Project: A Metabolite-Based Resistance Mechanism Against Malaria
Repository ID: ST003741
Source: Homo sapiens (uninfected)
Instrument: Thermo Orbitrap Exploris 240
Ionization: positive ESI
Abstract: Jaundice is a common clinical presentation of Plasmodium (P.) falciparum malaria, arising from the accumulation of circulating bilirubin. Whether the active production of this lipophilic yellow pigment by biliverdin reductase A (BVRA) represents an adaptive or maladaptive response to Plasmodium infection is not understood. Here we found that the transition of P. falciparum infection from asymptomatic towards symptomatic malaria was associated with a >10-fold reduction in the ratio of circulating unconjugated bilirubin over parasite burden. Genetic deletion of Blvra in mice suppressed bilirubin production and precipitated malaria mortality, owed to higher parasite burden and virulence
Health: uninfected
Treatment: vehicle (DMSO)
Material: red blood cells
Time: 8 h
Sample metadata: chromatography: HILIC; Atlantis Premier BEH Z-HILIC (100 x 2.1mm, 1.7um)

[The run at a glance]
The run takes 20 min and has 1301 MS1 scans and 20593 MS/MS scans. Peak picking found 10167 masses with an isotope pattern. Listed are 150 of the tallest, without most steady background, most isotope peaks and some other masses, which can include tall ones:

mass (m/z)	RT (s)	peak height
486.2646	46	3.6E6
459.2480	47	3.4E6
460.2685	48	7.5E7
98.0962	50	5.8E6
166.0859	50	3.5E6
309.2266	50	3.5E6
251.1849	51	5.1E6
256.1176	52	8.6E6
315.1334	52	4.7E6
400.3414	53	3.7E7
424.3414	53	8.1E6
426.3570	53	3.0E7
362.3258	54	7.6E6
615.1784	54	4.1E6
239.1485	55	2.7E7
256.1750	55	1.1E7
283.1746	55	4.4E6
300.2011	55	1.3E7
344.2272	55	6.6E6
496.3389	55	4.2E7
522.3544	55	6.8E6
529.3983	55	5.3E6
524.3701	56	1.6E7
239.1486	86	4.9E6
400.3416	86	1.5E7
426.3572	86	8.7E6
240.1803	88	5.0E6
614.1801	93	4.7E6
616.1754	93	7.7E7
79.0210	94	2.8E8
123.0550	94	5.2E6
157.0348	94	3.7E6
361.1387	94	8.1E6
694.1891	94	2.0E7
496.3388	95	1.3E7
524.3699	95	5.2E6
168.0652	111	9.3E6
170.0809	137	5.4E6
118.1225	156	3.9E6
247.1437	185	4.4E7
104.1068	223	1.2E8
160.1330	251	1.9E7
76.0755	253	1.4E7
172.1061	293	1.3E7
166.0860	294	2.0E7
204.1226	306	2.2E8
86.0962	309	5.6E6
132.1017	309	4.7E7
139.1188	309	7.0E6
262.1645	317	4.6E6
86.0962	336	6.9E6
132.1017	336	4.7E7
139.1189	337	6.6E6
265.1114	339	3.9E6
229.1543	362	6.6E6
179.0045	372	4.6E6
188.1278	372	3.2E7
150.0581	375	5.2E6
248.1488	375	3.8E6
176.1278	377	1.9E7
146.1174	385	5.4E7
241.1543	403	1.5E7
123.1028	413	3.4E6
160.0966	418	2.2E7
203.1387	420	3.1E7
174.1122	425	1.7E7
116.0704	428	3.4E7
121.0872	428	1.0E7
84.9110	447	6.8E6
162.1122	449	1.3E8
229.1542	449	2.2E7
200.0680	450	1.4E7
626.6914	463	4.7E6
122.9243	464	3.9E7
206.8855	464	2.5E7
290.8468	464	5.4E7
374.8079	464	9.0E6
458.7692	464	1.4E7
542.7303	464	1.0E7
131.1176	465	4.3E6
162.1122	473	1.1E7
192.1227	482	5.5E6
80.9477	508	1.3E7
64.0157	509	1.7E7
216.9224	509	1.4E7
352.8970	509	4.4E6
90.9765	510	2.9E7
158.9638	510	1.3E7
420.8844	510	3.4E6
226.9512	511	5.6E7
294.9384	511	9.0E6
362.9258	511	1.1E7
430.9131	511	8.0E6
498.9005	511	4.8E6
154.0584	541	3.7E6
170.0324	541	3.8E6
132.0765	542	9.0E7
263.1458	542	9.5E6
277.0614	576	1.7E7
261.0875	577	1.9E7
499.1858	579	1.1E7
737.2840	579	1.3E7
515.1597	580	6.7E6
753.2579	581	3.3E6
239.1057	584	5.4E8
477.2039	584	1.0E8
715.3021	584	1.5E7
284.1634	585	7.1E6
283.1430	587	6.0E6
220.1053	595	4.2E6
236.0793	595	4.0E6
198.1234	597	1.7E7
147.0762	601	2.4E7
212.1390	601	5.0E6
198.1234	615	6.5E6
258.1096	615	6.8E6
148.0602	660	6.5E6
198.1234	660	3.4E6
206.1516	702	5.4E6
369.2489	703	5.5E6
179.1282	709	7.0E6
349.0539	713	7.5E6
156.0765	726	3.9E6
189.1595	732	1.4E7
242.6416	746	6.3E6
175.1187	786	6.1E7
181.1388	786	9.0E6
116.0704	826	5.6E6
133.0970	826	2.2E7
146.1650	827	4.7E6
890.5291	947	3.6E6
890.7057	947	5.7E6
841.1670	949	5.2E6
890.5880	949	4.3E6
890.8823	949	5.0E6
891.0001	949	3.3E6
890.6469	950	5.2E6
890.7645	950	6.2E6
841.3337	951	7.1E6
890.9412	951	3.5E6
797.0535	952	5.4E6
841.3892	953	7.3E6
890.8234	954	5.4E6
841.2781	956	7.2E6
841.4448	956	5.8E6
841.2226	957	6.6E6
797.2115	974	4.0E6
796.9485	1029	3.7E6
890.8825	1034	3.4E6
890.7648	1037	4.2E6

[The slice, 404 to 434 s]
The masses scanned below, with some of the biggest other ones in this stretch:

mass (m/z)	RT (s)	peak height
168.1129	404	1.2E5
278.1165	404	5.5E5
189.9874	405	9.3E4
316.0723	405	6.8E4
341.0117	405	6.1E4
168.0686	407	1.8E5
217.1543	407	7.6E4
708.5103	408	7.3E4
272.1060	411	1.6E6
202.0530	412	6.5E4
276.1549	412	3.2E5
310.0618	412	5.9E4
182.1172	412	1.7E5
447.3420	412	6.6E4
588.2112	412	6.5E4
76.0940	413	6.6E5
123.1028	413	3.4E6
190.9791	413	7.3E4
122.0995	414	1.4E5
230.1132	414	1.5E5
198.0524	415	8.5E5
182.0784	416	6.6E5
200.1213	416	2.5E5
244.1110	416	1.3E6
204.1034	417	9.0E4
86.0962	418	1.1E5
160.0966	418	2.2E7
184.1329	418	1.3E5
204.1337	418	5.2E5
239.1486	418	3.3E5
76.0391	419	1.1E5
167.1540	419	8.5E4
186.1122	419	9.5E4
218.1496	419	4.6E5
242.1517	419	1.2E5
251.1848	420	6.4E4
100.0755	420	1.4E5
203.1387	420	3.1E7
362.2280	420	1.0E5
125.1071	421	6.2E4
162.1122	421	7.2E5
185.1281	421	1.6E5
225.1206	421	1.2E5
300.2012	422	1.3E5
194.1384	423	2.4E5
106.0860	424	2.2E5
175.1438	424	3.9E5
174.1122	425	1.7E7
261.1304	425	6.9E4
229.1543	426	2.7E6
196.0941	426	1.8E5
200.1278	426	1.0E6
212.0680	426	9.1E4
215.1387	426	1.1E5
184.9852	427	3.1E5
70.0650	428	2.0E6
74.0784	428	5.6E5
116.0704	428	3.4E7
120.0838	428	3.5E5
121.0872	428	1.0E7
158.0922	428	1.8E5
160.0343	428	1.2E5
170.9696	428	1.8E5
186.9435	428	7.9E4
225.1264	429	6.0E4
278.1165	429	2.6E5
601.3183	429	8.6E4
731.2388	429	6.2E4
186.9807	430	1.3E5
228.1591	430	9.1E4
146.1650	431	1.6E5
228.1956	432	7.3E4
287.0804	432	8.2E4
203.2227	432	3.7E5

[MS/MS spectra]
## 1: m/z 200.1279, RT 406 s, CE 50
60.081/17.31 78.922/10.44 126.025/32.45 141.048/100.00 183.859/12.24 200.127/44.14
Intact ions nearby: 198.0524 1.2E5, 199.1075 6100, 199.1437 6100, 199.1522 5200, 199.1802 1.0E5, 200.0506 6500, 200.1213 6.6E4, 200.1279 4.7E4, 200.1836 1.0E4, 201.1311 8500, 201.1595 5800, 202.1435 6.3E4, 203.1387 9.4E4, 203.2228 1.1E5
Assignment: Ion formula probably C10H18NO3+. This scan alone may not settle the call. Much of the strong signal is not assigned to this ion. The spectrum may be mixed.

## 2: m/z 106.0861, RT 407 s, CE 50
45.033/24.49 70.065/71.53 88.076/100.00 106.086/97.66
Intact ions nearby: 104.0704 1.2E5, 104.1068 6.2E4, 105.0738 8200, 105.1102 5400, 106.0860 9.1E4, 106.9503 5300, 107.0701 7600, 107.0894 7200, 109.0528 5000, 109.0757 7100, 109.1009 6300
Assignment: Ion C4H12NO2+, likely [M+H]+ of C4H11NO2; structure open. (p = 0.83).
Structure candidates for C4H11NO2 [M+H]+, most likely first: Diethanolamine, OCCNCCO 37% | 1-(dimethylamino)ethane-1,2-diol, CN(C)C(O)CO 6% | 1-aminobutane-1,3-diol, CC(O)CC(N)O 6% | not listed 51%
Annotated peaks: 45.033 = C2H5O+ (C2H7NO lost) | 70.065 = C4H8N+ (2 H2O lost) | 88.076 = C4H10NO+ (H2O lost) | 106.086 = C4H12NO2+ (precursor)

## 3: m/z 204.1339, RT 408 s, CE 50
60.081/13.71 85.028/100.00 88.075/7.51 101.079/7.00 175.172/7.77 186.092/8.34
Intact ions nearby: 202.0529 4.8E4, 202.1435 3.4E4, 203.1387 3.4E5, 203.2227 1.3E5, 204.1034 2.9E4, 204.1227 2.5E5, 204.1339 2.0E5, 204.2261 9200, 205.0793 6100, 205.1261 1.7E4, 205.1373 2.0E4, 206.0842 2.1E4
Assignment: Tentative formulas, best first: C8H18N3O3+ 0.72. If C8H18N3O3+: assigned ions: 88.075 C4H10NO+, 85.028 C4H5O2+, 60.081 C3H10N+. The spectrum may be mixed.

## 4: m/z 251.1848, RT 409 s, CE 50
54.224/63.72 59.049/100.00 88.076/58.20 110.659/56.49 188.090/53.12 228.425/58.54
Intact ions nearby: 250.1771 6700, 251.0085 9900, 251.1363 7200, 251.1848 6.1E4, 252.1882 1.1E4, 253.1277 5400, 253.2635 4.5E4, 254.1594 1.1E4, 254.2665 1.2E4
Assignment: Ion formula probably C12H27O5+. This scan alone may not settle the call. Much of the strong signal is not assigned to this ion.

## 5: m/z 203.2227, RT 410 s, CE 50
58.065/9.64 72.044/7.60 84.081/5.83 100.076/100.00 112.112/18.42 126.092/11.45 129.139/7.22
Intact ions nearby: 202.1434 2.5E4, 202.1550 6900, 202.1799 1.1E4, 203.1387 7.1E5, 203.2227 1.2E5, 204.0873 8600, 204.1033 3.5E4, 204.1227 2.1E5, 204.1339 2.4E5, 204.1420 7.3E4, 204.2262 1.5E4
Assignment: Ion formula probably C10H27N4+. The spectrum may be mixed.

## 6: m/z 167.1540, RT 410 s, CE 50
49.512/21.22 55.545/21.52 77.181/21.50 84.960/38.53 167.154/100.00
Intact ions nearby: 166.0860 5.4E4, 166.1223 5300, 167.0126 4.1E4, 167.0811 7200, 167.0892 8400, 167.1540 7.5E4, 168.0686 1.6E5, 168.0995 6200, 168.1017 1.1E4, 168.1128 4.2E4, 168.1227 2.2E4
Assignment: Ion formula probably C10H19N2+. This ion alone may not settle the call. Much of the strong signal is not assigned to this ion.

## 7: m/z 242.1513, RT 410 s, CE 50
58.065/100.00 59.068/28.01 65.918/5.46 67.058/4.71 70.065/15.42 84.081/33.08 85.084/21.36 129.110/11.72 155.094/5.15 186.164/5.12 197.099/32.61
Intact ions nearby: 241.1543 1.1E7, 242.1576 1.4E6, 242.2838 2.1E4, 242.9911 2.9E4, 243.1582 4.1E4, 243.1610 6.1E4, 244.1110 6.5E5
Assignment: Small ions: 84.081 C5H10N+, 70.065 C4H8N+, 58.065 C3H8N+. Commonly read as 84.081 (lysine or pipecolate immonium), 70.065 (proline immonium), though other structures fit. The spectrum may be mixed.

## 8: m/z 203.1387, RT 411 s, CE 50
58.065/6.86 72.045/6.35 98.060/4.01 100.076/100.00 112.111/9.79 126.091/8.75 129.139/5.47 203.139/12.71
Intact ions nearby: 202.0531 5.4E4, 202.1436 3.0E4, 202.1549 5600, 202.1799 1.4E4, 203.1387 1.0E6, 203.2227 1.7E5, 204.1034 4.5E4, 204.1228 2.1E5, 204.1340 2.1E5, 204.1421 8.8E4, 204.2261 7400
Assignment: [M+H]+ of C9H18N2O3; best candidate, uncertain: N-Acetylisoputreanine, CC(=O)NCCCNCCCC(=O)O. (p = 0.67). Likely class: Carboxylic acids and derivatives.
Structure candidates for C9H18N2O3 [M+H]+, most likely first: N-Acetylisoputreanine, CC(=O)NCCCNCCCC(=O)O 67% | not listed 33%
Annotated peaks: 58.065 = C3H8N+ | 72.045 = C3H6NO+ | 98.060 = C5H8NO+ | 100.076 = C5H10NO+ | 112.111 = C7H14N+ (C2H5NO3 lost) | 126.091 = C7H12NO+ (C2H7NO2 lost) | 129.139 = C7H17N2+ (C2H2O3 lost) | 203.139 = C9H19N2O3+ (precursor)

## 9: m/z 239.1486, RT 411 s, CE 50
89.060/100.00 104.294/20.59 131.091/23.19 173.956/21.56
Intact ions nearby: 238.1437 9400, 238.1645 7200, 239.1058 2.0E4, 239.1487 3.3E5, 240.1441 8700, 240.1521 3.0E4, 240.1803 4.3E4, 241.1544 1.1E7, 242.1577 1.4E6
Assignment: Ion C10H23O6+, likely [M+H]+ of C10H22O6; structure open. (p = 0.75).
Structure candidates for C10H22O6 [M+H]+, most likely first: pentaethylene glycol, OCCOCCOCCOCCOCCO 48% | not listed 52%
Annotated peaks: 89.060 = C4H9O2+

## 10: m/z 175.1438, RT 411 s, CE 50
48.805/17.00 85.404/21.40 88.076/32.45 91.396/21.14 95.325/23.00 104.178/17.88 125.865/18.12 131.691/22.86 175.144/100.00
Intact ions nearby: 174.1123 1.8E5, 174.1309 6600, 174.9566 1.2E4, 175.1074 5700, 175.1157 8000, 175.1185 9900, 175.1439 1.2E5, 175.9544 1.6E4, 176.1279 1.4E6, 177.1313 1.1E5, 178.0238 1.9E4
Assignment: The ion is C8H19N2O2+. This scan alone may not settle the call. Much of the strong signal is not assigned to this ion.

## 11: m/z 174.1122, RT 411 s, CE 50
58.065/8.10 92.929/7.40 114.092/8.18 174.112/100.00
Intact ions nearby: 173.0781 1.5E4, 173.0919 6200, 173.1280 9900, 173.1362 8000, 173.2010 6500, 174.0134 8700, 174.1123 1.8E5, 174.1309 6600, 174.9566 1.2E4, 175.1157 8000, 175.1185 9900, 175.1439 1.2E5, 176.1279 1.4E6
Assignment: Ion C8H16NO3+, likely [M+H]+ of C8H15NO3; structure open. (p = 0.80).
Structure candidates for C8H15NO3 [M+H]+, most likely first: CN(C)C1COC2C(O)COC21 16% | 6-Acetamidohexanoic acid, CC(=O)NCCCCCC(=O)O 4% | not listed 80%
Annotated peaks: 58.065 = C3H8N+ | 114.092 = C6H12NO+ (C2H4O2 lost) | 174.112 = C8H16NO3+ (precursor)

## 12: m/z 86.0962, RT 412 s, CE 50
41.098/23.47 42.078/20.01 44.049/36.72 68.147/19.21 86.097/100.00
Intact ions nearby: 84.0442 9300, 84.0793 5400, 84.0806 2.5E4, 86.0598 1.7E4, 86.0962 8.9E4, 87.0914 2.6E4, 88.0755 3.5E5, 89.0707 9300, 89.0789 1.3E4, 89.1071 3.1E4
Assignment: The ion is C5H12N+. This scan alone may not settle the call.

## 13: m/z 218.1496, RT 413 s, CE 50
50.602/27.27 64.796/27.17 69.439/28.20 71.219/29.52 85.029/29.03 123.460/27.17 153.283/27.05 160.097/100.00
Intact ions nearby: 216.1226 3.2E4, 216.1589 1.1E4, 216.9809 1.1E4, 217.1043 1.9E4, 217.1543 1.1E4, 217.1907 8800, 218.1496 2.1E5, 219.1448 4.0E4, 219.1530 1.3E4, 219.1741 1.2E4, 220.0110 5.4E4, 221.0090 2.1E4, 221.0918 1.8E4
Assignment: Ion formula probably C9H20N3O3+. This scan alone may not settle the call. Much of the strong signal is not assigned to this ion.

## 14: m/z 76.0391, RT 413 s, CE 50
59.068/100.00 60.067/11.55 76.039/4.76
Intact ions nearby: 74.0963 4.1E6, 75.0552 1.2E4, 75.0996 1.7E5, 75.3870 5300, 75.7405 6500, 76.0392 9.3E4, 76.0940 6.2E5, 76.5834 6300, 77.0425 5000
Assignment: Ion formula probably C2H6NO2+. This scan alone may not settle the call. The spectrum may be mixed.

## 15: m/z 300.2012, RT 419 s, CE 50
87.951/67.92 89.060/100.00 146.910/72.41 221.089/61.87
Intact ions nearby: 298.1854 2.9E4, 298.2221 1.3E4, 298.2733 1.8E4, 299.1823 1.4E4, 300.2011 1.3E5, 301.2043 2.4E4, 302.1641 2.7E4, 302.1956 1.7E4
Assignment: Ion formula probably C12H30NO7+. This ion alone may not settle the call. Much of the strong signal is not assigned to this ion.

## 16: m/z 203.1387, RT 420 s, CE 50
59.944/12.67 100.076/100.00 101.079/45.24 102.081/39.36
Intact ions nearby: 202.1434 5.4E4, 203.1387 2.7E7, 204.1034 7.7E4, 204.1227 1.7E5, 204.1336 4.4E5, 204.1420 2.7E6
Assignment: Ion formula probably C9H19N2O3+. (p = 0.71).
Annotated peaks: 100.076 = C5H10NO+

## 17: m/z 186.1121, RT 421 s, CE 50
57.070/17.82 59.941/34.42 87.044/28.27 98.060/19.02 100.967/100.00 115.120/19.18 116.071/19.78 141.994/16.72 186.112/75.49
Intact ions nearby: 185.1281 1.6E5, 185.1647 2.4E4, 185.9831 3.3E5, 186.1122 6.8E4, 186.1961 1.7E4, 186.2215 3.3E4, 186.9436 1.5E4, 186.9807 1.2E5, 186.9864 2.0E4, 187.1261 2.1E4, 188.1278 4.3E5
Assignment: The ion is C9H16NO3+. This scan alone may not settle the call. Much of the strong signal is not assigned to this ion. The spectrum may be mixed.

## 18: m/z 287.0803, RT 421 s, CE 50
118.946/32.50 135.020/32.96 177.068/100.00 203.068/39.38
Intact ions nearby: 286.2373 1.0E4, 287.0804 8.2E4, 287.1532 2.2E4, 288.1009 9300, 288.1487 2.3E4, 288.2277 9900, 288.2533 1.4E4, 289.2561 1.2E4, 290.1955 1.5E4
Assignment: Likely CCC1(COP(C)(=O)OC)COP(C)(=O)OC1 (C9H20O6P2, [M+H]+). (p = 0.73). Likely class: Organooxygen compounds. This scan alone may not settle the call.
Structure candidates for C9H20O6P2 [M+H]+, most likely first: CCC1(COP(C)(=O)OC)COP(C)(=O)OC1 73% | not listed 27%
Annotated peaks: 135.020 = C4H8O3P+ | 177.068 = C7H14O3P+

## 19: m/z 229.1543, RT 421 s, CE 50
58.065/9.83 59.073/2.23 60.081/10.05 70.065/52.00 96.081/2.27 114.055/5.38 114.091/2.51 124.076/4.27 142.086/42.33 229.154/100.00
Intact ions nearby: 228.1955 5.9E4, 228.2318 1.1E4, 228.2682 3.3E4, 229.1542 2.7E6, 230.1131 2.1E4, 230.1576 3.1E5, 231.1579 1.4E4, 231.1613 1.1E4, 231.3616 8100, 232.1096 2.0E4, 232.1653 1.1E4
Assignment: [M]+ of C11H21N2O3; best candidate, uncertain: Tmap, CC(C(=O)N1CCCC1C(=O)[O-])[N+](C)(C)C. (p = 0.70).
Structure candidates for C11H20N2O3 [M]+, most likely first: Tmap, CC(C(=O)N1CCCC1C(=O)[O-])[N+](C)(C)C 70% | not listed 30%
Annotated peaks: 58.065 = C3H8N+ | 60.081 = C3H10N+ | 70.065 = C4H8N+ | 96.081 = C6H10N+ | 114.055 = C5H8NO2+ | 114.091 = C6H12NO+ | 124.076 = C7H10NO+ | 142.086 = C7H12NO2+ (C4H9NO lost) | 229.154 = C11H21N2O3+ (precursor)

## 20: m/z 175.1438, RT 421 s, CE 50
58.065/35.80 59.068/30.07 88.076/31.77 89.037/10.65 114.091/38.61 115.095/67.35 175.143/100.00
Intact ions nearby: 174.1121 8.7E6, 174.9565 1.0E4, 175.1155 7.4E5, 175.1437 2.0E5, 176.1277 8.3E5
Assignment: The ion is C8H19N2O2+. The spectrum may be mixed.

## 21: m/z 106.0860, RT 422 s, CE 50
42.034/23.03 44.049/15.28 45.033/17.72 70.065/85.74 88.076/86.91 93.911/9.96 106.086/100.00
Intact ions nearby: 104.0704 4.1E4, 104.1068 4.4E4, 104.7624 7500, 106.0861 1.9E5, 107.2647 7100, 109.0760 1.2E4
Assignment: [M+H]+ of Diethanolamine (C4H11NO2); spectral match. OCCNCCO.
Annotated peaks: 42.034 = C2H4N+ | 44.049 = C2H6N+ (C2H6O2 lost) | 45.033 = C2H5O+ (C2H7NO lost) | 70.065 = C4H8N+ (2 H2O lost) | 88.076 = C4H10NO+ (H2O lost) | 106.086 = C4H12NO2+ (precursor)

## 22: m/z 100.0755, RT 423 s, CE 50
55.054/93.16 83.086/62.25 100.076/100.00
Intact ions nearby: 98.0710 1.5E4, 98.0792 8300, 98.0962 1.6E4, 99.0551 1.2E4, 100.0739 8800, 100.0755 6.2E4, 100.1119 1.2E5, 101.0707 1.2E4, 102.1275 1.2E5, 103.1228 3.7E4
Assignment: This mass peaks at the same time as that of scan 8, whose fragments include this mass, so it may be a piece formed before the scan. Without that clue: The ion is C5H10NO+. (p = 1.00).
Annotated peaks: 55.054 = C4H7+ (CH3NO lost) | 100.076 = C5H10NO+ (precursor)

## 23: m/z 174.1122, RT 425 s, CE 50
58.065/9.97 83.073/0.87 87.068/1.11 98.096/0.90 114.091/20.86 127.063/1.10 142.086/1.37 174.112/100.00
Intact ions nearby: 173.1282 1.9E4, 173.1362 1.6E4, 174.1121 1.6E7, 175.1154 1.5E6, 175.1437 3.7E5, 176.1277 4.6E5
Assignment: The ion is C8H16NO3+. (p = 1.00).
Annotated peaks: 58.065 = C3H8N+ | 98.096 = C6H12N+ (C2H4O3 lost) | 114.091 = C6H12NO+ (C2H4O2 lost) | 142.086 = C7H12NO2+ (CH4O lost) | 174.112 = C8H16NO3+ (precursor)

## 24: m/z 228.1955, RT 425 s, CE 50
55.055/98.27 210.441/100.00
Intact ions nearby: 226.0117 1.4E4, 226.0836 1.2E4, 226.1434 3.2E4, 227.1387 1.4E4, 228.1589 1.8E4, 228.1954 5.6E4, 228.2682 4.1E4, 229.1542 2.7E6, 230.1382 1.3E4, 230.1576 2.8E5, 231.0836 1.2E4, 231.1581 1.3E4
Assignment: The ion is C13H26NO2+. This scan alone may not settle the call. The spectrum may be mixed.

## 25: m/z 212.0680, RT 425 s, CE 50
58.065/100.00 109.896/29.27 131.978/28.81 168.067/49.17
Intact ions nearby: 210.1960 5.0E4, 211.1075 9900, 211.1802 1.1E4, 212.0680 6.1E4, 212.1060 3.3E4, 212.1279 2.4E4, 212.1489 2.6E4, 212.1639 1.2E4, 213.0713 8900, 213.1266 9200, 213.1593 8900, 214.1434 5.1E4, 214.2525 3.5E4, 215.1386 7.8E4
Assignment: This mass peaks at the same time as that of scan 11, and the two masses fit one molecule, C8H15NO3, as [M+H]+ there and [M+K]+ here. That would make the ion C8H15KNO3+.

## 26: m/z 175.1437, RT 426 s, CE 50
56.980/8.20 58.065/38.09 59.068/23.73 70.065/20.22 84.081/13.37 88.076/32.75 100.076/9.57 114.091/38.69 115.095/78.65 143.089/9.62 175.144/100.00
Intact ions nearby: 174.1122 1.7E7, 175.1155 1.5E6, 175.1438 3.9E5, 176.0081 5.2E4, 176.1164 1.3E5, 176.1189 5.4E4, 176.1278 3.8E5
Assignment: The ion is C8H19N2O2+. (p = 0.99) The spectrum may be mixed.
Structure candidates for C8H18N2O2 [M+H]+, most likely first: 2-[4-(2-hydroxyethyl)piperazin-1-yl]ethanol, OCCN1CCN(CCO)CC1 30% | 1,7-dioxa-4,10-diazacyclododecane, C1COCCNCCOCCN1 5% | not listed 65%
Annotated peaks: 58.065 = C3H8N+ | 70.065 = C4H8N+ | 84.081 = C5H10N+ (C3H9NO2 lost) | 88.076 = C4H10NO+ (C4H9NO lost) | 100.076 = C5H10NO+ (C3H9NO lost) | 114.091 = C6H12NO+ (C2H7NO lost) | 175.144 = C8H19N2O2+ (precursor)

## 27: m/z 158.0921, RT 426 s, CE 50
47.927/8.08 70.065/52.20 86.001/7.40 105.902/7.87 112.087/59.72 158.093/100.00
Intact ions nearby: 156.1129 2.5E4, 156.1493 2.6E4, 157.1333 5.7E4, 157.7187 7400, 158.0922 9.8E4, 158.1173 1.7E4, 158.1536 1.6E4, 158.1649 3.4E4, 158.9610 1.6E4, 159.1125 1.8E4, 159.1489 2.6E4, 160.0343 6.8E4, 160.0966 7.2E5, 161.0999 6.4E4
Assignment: Ion C6H12N3O2+, likely [M+H]+ of C6H11N3O2; structure open. (p = 0.88). Likely class: Carboxylic acids and derivatives.
Annotated peaks: 70.065 = C4H8N+ (C2H4N2O2 lost) | 112.087 = C5H10N3+ (CH2O2 lost) | 158.093 = C6H12N3O2+ (precursor)

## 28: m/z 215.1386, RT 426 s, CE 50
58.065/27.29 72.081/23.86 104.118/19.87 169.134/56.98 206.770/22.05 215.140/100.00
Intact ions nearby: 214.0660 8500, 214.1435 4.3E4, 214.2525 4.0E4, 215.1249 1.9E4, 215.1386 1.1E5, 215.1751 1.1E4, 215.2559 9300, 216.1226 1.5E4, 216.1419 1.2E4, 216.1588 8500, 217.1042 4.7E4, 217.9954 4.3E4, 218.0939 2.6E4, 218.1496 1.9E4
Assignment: The ion is C10H19N2O3+. (p = 0.99). Likely class: Carboxylic acids and derivatives.
Annotated peaks: 58.065 = C3H8N+ | 72.081 = C4H10N+ | 169.134 = C9H17N2O+ (CH2O2 lost) | 215.140 = C10H19N2O3+ (precursor)

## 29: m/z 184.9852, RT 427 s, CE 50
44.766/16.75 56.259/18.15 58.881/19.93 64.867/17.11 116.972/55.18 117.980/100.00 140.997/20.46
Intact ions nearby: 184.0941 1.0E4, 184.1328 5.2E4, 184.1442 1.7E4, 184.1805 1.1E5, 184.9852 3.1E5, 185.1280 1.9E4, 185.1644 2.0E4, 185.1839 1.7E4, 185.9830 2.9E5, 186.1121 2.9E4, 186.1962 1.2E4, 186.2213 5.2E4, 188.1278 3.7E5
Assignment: Reads as inorganic or metal-containing ion. This scan alone may not settle the call. (p = 0.78)

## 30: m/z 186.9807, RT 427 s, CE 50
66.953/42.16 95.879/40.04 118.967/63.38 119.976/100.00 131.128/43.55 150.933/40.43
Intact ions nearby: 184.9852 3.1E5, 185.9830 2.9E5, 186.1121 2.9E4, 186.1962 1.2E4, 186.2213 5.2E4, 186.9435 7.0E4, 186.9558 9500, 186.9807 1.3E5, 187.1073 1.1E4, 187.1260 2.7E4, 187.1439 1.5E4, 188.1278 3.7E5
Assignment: Reads as inorganic or metal-containing ion. (p = 0.65) The spectrum may be mixed.

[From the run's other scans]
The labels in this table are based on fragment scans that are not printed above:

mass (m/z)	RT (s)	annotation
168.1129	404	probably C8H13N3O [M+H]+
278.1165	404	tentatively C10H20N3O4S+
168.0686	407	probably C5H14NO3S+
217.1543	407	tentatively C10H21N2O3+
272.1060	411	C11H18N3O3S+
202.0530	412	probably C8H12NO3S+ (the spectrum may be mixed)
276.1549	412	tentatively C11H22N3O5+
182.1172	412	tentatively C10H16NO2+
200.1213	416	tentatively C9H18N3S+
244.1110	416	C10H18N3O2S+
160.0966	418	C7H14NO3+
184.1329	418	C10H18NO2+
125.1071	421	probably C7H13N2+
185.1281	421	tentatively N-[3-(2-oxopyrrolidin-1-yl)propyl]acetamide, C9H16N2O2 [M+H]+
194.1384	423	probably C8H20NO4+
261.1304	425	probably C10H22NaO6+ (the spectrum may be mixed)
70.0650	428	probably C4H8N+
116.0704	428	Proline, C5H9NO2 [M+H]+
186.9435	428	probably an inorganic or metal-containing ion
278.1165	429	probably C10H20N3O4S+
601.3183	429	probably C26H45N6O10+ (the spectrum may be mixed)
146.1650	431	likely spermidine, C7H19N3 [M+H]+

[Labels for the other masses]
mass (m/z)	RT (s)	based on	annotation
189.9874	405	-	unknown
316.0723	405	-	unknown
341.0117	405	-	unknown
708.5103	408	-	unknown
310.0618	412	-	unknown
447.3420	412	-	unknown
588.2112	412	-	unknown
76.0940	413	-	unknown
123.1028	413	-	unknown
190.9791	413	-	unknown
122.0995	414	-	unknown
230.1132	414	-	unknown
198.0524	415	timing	probably [M+K]+ of the molecule that gives 160.0966 (C7H13NO3)
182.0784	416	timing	probably [M+Na]+ of the molecule that gives 160.0966 (C7H13NO3)
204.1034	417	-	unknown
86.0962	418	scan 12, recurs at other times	probably C5H12N+ (perhaps background, or a peak's tail)
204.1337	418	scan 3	unknown
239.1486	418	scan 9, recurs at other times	probably C10H22O6 [M+H]+ (perhaps background, or a peak's tail)
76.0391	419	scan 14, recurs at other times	tentatively C2H6NO2+ (the spectrum may be mixed) (perhaps background, or a peak's tail)
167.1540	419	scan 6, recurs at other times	tentatively C10H19N2+ (the spectrum may be mixed) (perhaps background, or a peak's tail)
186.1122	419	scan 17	probably C9H16NO3+ (the spectrum may be mixed)
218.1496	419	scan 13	tentatively C9H20N3O3+ (the spectrum may be mixed)
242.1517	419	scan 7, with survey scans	probably an isotope peak of 241.1543
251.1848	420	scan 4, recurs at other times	tentatively C12H27O5+ (the spectrum may be mixed) (perhaps background, or a peak's tail)
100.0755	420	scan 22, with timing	C5H10NO+, probably an in-source fragment of the molecule that gives 203.1387 (tentatively N-Acetylisoputreanine)
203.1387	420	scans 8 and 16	tentatively N-Acetylisoputreanine, C9H18N2O3 [M+H]+
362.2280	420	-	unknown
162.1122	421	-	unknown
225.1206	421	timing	probably [M+Na]+ of the molecule that gives 203.1387 (tentatively N-Acetylisoputreanine)
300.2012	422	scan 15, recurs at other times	tentatively C12H30NO7+ (the spectrum may be mixed) (perhaps background, or a peak's tail)
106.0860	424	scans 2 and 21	putatively Diethanolamine, C4H11NO2 [M+H]+, usually a lab contaminant
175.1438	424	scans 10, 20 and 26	probably C8H19N2O2+ (the spectrum may be mixed)
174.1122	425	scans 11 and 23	probably C8H15NO3 [M+H]+
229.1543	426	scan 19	tentatively Tmap, C11H21N2O3 [M]+
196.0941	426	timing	probably [M+Na]+ of the molecule that gives 174.1122 (C8H15NO3)
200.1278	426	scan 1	tentatively C10H18NO3+ (the spectrum may be mixed)
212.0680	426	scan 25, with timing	probably [M+K]+ of the molecule that gives 174.1122 (C8H15NO3)
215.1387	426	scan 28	C10H19N2O3+
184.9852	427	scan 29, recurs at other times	probably an inorganic or metal-containing ion (perhaps background, or a peak's tail)
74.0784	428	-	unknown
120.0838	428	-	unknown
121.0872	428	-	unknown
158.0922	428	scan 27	probably C6H11N3O2 [M+H]+
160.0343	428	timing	probably [M+2Na-H]+ of the molecule that gives 116.0704 (Proline)
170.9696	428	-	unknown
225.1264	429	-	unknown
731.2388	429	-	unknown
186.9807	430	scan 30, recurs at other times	probably an inorganic or metal-containing ion (perhaps background, or a peak's tail)
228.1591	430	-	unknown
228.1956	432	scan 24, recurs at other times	probably C13H26NO2+ (the spectrum may be mixed) (perhaps background, or a peak's tail)
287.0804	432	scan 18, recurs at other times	likely CCC1(COP(C)(=O)OC)COP(C)(=O)OC1, C9H20O6P2 [M+H]+, usually a lab contaminant (perhaps background, or a peak's tail)
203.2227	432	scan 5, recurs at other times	tentatively C10H27N4+ (the spectrum may be mixed) (perhaps background, or a peak's tail)

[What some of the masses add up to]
- At 418 s, 3 masses probably come from one molecule, C7H13NO3: 160.0966 [M+H]+, 182.0784 [M+Na]+ and 198.0524 [M+K]+.
- At 420 s, 3 masses probably come from one molecule, tentatively N-Acetylisoputreanine (C9H18N2O3): 203.1387 [M+H]+, 225.1206 [M+Na]+ and 100.0755 fragment.
- At 425 s, 3 masses probably come from one molecule, C8H15NO3: 174.1122 [M+H]+, 196.0941 [M+Na]+ and 212.0680 [M+K]+.
- At 428 s, 2 masses probably come from one molecule, Proline (C5H9NO2): 116.0704 [M+H]+ and 160.0343 [M+2Na-H]+.